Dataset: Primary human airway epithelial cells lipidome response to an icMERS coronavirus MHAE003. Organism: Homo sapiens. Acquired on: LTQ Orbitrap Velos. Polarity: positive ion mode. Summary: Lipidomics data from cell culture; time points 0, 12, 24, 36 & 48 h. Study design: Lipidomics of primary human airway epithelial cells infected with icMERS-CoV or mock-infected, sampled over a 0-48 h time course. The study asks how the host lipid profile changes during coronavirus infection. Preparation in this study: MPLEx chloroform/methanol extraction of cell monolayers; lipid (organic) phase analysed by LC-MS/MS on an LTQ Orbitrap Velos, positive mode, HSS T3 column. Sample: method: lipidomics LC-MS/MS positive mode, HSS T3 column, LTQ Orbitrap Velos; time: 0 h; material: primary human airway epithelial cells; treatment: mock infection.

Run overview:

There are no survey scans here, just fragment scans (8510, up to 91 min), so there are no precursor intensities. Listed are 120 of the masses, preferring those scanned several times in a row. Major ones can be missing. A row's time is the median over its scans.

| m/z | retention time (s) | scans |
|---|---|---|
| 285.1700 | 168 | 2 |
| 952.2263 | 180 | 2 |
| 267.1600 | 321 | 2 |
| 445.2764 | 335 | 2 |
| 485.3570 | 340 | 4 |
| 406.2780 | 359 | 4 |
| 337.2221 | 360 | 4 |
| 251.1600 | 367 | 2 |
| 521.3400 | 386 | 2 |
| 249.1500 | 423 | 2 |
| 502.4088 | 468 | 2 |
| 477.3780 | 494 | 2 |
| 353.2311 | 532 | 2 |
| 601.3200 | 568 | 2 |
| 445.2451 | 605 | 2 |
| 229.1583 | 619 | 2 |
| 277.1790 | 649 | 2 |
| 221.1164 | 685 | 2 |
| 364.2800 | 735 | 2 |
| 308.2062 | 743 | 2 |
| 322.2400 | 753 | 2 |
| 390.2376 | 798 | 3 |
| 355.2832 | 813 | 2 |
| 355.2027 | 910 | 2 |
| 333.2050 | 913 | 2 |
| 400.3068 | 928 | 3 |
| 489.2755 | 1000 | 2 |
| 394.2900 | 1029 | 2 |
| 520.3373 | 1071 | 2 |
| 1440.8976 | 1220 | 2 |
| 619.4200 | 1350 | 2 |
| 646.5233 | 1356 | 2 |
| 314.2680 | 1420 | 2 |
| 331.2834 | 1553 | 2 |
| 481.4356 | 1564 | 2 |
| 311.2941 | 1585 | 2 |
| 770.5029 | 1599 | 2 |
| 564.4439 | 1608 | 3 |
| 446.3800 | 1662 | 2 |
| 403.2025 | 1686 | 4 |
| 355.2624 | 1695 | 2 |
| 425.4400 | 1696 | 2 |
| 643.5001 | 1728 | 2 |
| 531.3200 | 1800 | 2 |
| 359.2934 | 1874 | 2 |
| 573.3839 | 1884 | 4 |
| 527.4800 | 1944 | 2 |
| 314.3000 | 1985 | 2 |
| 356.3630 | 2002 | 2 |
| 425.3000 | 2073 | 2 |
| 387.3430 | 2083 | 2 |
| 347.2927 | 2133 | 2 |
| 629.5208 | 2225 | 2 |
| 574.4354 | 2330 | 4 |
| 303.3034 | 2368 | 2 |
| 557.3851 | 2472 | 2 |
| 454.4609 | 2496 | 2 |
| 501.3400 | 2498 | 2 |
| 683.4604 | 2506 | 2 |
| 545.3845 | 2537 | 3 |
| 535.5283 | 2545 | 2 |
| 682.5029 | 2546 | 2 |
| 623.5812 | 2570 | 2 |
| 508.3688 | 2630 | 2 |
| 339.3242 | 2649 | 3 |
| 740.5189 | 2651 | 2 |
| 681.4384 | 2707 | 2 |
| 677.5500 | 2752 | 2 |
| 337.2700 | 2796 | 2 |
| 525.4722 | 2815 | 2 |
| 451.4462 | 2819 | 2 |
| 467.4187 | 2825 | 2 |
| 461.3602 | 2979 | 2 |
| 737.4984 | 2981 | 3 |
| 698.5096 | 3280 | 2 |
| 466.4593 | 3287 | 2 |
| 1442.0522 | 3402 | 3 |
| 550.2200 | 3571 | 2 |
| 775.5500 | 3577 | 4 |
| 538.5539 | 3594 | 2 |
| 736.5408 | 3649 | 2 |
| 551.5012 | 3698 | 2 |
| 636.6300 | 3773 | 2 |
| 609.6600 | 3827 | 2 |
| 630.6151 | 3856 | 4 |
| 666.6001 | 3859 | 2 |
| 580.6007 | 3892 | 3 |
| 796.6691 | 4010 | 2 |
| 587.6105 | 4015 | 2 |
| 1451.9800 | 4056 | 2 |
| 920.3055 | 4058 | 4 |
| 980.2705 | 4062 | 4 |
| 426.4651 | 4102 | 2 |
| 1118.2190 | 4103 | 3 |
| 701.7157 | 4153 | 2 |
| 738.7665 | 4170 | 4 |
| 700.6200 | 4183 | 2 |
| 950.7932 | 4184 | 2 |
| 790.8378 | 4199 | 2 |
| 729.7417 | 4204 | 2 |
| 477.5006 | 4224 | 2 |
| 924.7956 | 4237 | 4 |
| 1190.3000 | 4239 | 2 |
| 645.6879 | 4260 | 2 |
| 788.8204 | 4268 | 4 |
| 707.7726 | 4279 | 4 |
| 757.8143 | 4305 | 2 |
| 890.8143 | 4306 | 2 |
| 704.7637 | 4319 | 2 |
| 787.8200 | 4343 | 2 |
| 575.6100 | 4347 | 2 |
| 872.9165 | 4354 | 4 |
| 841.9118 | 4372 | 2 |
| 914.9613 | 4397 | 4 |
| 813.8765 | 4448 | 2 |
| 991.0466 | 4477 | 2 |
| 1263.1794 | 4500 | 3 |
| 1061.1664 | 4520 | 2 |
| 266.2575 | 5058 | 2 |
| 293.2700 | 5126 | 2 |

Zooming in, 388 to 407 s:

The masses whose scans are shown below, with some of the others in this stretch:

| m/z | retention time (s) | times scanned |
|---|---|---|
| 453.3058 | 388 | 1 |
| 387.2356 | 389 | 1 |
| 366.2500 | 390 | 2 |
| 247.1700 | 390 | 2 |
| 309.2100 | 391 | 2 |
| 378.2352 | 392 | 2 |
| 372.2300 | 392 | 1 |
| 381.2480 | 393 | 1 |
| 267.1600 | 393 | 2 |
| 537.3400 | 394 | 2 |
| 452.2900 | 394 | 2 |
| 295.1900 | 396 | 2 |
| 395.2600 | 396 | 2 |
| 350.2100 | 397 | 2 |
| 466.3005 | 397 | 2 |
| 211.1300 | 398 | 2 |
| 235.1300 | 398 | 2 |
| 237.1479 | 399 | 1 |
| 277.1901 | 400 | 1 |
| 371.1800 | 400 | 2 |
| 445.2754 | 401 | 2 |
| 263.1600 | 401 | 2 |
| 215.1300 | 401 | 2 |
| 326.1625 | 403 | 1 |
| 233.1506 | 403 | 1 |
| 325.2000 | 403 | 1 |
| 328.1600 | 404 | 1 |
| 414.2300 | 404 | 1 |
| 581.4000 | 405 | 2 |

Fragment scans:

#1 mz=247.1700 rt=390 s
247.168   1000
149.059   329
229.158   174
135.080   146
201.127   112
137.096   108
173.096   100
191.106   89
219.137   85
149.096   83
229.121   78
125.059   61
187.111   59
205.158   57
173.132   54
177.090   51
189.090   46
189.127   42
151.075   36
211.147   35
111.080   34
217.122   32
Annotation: C16H23O2+; most likely C16H22O2 as [M+H]+. No structure assigned. Estimated probability 0.76.
Peak formulas, by exact mass:
  247.168 C16H23O2+ (precursor)
  229.158 C16H21O+ loss of H2O
  219.137 C14H19O2+ loss of C2H4
  217.122 C14H17O2+ loss of C2H6
  211.147 C16H19+ loss of 2 H2O
  205.158 C14H21O+ loss of C2H2O
  201.127 C14H17O+ loss of C2H6O
  191.106 C12H15O2+ loss of C4H8
  189.127 C13H17O+ loss of C3H6O
  189.090 C12H13O2+ loss of C4H10
  187.111 C13H15O+ loss of C3H8O
  177.090 C11H13O2+ loss of C5H10
  173.132 C13H17+ loss of C3H6O2
  173.096 C12H13O+ loss of C4H10O
  151.075 C9H11O2+ loss of C7H12
  149.096 C10H13O+ loss of C6H10O
  149.059 C9H9O2+ loss of C7H14
  137.096 C9H13O+
  135.080 C9H11O+
  125.059 C7H9O2+
  111.080 C7H11O+

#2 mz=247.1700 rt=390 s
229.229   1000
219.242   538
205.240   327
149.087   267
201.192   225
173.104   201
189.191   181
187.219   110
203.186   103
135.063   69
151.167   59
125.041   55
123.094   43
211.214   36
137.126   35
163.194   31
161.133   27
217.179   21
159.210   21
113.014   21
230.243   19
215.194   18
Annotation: Tentative composition C16H23O2+. A better scan would help confirm this. Some main peaks are unassigned, so the spectrum may be mixed.

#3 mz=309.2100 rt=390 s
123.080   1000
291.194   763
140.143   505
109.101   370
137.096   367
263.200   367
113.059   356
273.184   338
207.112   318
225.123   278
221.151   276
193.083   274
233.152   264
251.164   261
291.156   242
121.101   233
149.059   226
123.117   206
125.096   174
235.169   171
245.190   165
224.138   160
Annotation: Low-mass fragments fit 140.143 C9H18N+, 123.117 C9H15+, 121.101 C9H13+, 109.101 C8H13+.

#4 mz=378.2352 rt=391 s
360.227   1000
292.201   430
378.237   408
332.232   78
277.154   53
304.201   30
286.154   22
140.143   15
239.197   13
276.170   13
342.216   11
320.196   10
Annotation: C20H32N3O4+; most likely C20H31N3O4 as [M+H]+. No structure assigned. Estimated probability 0.73.
Structure candidates for C20H31N3O4 [M+H]+, most likely first:
  CC(C)(C)C(=O)Nc1cc(NC(=O)C(C)(C)C)cc(NC(=O)C(C)(C)O)c1 (in silico) 0.15
  none of these 0.85
Peak formulas, by exact mass:
  378.237 C20H32N3O4+ (precursor)
  360.227 C20H30N3O3+ loss of H2O
  332.232 C19H30N3O2+ loss of CH2O2
  292.201 C16H26N3O2+ loss of C4H6O2
  277.154 C15H21N2O3+

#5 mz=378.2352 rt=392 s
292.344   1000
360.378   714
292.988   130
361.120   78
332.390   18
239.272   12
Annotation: Tentative composition C20H32N3O4+. A better scan would help confirm this. Some main peaks are unassigned, so the spectrum may be mixed.

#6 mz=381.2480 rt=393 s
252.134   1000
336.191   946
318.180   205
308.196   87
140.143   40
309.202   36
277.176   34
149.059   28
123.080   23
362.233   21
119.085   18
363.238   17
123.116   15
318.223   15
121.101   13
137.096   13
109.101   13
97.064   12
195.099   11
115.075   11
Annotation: Mass differences fit C2H7N to 336.191. Ranked ion formulas (unconfirmed): C19H33N4O4+ 0.75. Top candidate: [M+H]+ of C19H32N4O4. Assuming C19H33N4O4+: assigned ions: 336.191 C17H26N3O4+, 318.180 C17H24N3O3+, 308.196 C16H26N3O3+, 252.134 C12H18N3O3+, 140.143 C9H18N+.

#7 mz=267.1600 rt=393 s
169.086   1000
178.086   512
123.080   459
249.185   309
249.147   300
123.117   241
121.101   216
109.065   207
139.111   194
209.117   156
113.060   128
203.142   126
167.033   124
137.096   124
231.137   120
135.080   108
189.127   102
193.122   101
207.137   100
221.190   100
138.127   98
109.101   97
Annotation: Tentative composition C15H23O4+. Estimated probability 0.61.
Peak formulas, by exact mass:
  249.147 C15H21O3+ loss of H2O
  231.137 C15H19O2+ loss of 2 H2O
  209.117 C12H17O3+ loss of C3H6O
  207.137 C13H19O2+ loss of C2H4O2
  203.142 C14H19O+ loss of CH2O2 + H2O
  193.122 C12H17O2+ loss of C3H6O2
  189.127 C13H17O+ loss of C2H6O3
  169.086 C9H13O3+ loss of C6H10O
  167.033 C8H7O4+
  139.111 C9H15O+
  137.096 C9H13O+
  135.080 C9H11O+
  123.117 C9H15+
  123.080 C8H11O+
  121.101 C9H13+
  113.060 C6H9O2+
  109.101 C8H13+
  109.065 C7H9O+

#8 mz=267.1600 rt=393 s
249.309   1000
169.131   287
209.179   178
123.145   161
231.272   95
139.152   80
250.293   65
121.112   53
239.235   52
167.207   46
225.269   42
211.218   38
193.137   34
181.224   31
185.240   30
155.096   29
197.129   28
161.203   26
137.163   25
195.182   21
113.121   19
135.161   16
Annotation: Tentative composition C15H23O4+. A better scan would help confirm this. Some main peaks are unassigned, so the spectrum may be mixed.

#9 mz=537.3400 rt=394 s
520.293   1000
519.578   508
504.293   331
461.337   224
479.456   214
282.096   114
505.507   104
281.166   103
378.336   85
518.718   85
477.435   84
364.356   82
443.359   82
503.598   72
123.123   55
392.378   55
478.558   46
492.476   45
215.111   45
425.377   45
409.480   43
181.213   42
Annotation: Reads as siloxane background ion. A better scan would help confirm this. Estimated probability 0.93.

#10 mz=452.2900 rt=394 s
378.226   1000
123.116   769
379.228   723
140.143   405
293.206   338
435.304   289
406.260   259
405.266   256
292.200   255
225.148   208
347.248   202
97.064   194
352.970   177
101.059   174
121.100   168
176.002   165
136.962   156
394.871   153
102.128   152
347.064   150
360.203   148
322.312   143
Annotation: Low-mass fragments fit 140.143 C9H18N+, 123.116 C9H15+, 102.128 C6H16N+.

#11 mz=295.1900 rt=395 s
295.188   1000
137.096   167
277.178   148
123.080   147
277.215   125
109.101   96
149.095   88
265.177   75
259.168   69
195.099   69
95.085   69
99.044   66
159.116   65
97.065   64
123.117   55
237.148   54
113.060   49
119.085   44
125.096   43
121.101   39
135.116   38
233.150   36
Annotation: The ion is C17H27O4+. Estimated probability 0.95.
Peak formulas, by exact mass:
  295.188 C17H27O4+ (precursor)
  277.178 C17H25O3+ loss of H2O
  259.168 C17H23O2+ loss of 2 H2O
  237.148 C14H21O3+ loss of C3H6O
  159.116 C12H15+
  149.095 C10H13O+
  137.096 C9H13O+
  135.116 C10H15+
  125.096 C8H13O+
  123.117 C9H15+
  123.080 C8H11O+
  121.101 C9H13+
  119.085 C9H11+
  113.060 C6H9O2+
  109.101 C8H13+
  99.044 C5H7O2+
  97.065 C6H9O+
  95.085 C7H11+

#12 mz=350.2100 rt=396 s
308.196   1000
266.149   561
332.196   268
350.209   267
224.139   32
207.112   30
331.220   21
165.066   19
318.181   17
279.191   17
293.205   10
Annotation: Ranked ion formulas (unconfirmed): C16H33NO5P+ 0.66. Top candidate: [M+H]+ of C16H32NO5P. Assuming C16H33NO5P+: fragment formulas: 332.196 C16H31NO4P+, 308.196 C14H31NO4P+, 266.149 C11H25NO4P+.

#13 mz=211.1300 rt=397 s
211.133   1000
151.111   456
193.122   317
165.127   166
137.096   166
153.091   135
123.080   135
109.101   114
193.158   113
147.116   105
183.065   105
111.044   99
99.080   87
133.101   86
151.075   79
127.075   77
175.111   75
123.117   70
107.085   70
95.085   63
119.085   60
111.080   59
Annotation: The ion is C12H19O3+. Estimated probability 0.92.
Peak formulas, by exact mass:
  211.133 C12H19O3+ (precursor)
  193.122 C12H17O2+ loss of H2O
  175.111 C12H15O+ loss of 2 H2O
  165.127 C11H17O+ loss of CH2O2
  153.091 C9H13O2+ loss of C3H6O
  151.111 C10H15O+ loss of C2H4O2
  151.075 C9H11O2+ loss of C3H8O
  147.116 C11H15+ loss of CH2O2 + H2O
  137.096 C9H13O+ loss of C3H6O2
  133.101 C10H13+ loss of C2H6O3
  127.075 C7H11O2+ loss of C5H8O
  123.117 C9H15+ loss of C3H4O3
  123.080 C8H11O+ loss of C4H8O2
  119.085 C9H11+ loss of C3H8O3
  111.080 C7H11O+
  111.044 C6H7O2+
  109.101 C8H13+
  107.085 C8H11+
  99.080 C6H11O+
  95.085 C7H11+

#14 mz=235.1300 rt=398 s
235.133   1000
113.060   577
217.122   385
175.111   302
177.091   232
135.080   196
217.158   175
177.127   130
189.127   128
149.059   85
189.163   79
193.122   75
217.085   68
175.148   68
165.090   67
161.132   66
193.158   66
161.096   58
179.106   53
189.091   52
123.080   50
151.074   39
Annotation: Tentative composition C14H19O3+. This ion alone may not settle the call. Estimated probability 0.84.
Peak formulas, by exact mass:
  235.133 C14H19O3+ (precursor)
  217.122 C14H17O2+ loss of H2O
  193.122 C12H17O2+ loss of C2H2O
  189.127 C13H17O+ loss of CH2O2
  189.091 C12H13O2+ loss of C2H6O
  179.106 C11H15O2+ loss of C3H4O
  177.127 C12H17O+ loss of C2H2O2
  177.091 C11H13O2+ loss of C3H6O
  175.111 C12H15O+ loss of C2H4O2
  165.090 C10H13O2+ loss of C4H6O
  161.132 C12H17+ loss of C2H2O3
  161.096 C11H13O+ loss of C3H6O2
  151.074 C9H11O2+ loss of C5H8O
  149.059 C9H9O2+ loss of C5H10O
  135.080 C9H11O+
  123.080 C8H11O+
  113.060 C6H9O2+

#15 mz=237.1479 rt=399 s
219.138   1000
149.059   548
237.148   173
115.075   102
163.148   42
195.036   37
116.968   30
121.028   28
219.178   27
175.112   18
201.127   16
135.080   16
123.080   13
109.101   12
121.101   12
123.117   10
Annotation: The ion is C14H21O3+. Estimated probability 1.00. Class: Organooxygen compounds.
Peak formulas, by exact mass:
  237.148 C14H21O3+ (precursor)
  219.138 C14H19O2+ loss of H2O
  163.148 C12H19+ loss of C2H2O3
  149.059 C9H9O2+ loss of C5H12O
  115.075 C6H11O2+

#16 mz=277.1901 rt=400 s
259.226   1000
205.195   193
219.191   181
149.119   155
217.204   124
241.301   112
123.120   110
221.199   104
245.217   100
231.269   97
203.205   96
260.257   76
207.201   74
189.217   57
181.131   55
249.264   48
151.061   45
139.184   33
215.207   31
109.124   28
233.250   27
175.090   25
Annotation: Tentative composition C16H25N2O2+. A better scan would help confirm this. Some main peaks are unassigned, so the spectrum may be mixed.

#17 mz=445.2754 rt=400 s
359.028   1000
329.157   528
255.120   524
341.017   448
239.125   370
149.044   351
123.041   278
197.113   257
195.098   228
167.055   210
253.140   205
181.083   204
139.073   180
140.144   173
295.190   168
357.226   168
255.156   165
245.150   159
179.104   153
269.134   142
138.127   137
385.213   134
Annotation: Low-mass fragments fit 140.144 C9H18N+, 138.127 C9H16N+.

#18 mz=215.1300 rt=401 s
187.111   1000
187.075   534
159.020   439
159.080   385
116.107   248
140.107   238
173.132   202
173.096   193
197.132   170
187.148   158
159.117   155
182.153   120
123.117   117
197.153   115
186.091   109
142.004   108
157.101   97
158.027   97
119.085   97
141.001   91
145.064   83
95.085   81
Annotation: Low-mass fragments fit 173.132 C13H17+, 159.117 C12H15+, 157.101 C12H13+, 123.117 C9H15+, 95.085 C7H11+.

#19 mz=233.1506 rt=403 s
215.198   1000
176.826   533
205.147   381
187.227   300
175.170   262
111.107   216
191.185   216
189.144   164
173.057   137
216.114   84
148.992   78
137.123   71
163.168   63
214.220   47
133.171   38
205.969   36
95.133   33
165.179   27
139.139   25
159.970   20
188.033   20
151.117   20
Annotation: Tentative composition C13H22NaO2+. This ion alone may not settle the call. Some main peaks are unassigned, so the spectrum may be mixed.

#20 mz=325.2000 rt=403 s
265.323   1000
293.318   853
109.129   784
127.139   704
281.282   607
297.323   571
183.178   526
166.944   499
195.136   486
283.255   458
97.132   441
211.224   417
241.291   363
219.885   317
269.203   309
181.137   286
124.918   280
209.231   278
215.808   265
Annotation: The ion is C18H29O5+. A better scan would help confirm this. Some main peaks are unassigned, so the spectrum may be mixed.

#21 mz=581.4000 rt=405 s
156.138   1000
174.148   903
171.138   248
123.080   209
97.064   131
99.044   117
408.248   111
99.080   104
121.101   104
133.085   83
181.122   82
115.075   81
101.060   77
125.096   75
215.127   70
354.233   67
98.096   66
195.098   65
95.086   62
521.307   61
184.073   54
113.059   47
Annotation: Low-mass fragments fit 121.101 C9H13+, 98.096 C6H12N+, 95.086 C7H11+.

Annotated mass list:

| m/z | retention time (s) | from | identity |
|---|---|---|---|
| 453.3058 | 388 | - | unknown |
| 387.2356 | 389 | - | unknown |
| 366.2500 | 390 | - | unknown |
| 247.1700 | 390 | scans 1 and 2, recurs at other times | probably C16H22O2 [M+H]+ (perhaps background, or a peak's tail) |
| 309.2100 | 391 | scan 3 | unknown |
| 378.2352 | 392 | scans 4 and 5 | probably C20H31N3O4 [M+H]+ |
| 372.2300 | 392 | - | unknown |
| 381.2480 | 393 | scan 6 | unknown |
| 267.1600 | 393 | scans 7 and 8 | tentatively C15H23O4+ |
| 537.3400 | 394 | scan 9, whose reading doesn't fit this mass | unknown |
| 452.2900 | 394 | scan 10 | unknown |
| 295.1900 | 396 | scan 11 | C17H27O4+ |
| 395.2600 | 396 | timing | probably [M+NH4]+ of the molecule that gives 378.2352 (C20H31N3O4) |
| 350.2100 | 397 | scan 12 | unknown |
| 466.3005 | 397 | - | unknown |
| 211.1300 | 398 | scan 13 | C12H19O3+ |
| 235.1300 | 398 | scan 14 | tentatively C14H19O3+ |
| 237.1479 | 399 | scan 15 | C14H21O3+ |
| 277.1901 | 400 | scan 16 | tentatively C16H25N2O2+ (the spectrum may be mixed) |
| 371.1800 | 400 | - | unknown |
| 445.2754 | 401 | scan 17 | unknown |
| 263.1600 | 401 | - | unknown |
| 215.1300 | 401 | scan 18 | unknown |
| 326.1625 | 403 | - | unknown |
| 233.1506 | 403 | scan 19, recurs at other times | tentatively C13H22NaO2+ (the spectrum may be mixed) (perhaps background, or a peak's tail) |
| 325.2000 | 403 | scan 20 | probably C18H29O5+ (the spectrum may be mixed) |
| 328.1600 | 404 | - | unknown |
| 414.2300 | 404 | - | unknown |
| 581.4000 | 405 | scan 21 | unknown |

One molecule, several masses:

- At 392 s, 2 masses probably come from one molecule, C20H31N3O4: 378.2352 [M+H]+ and 395.2600 [M+NH4]+.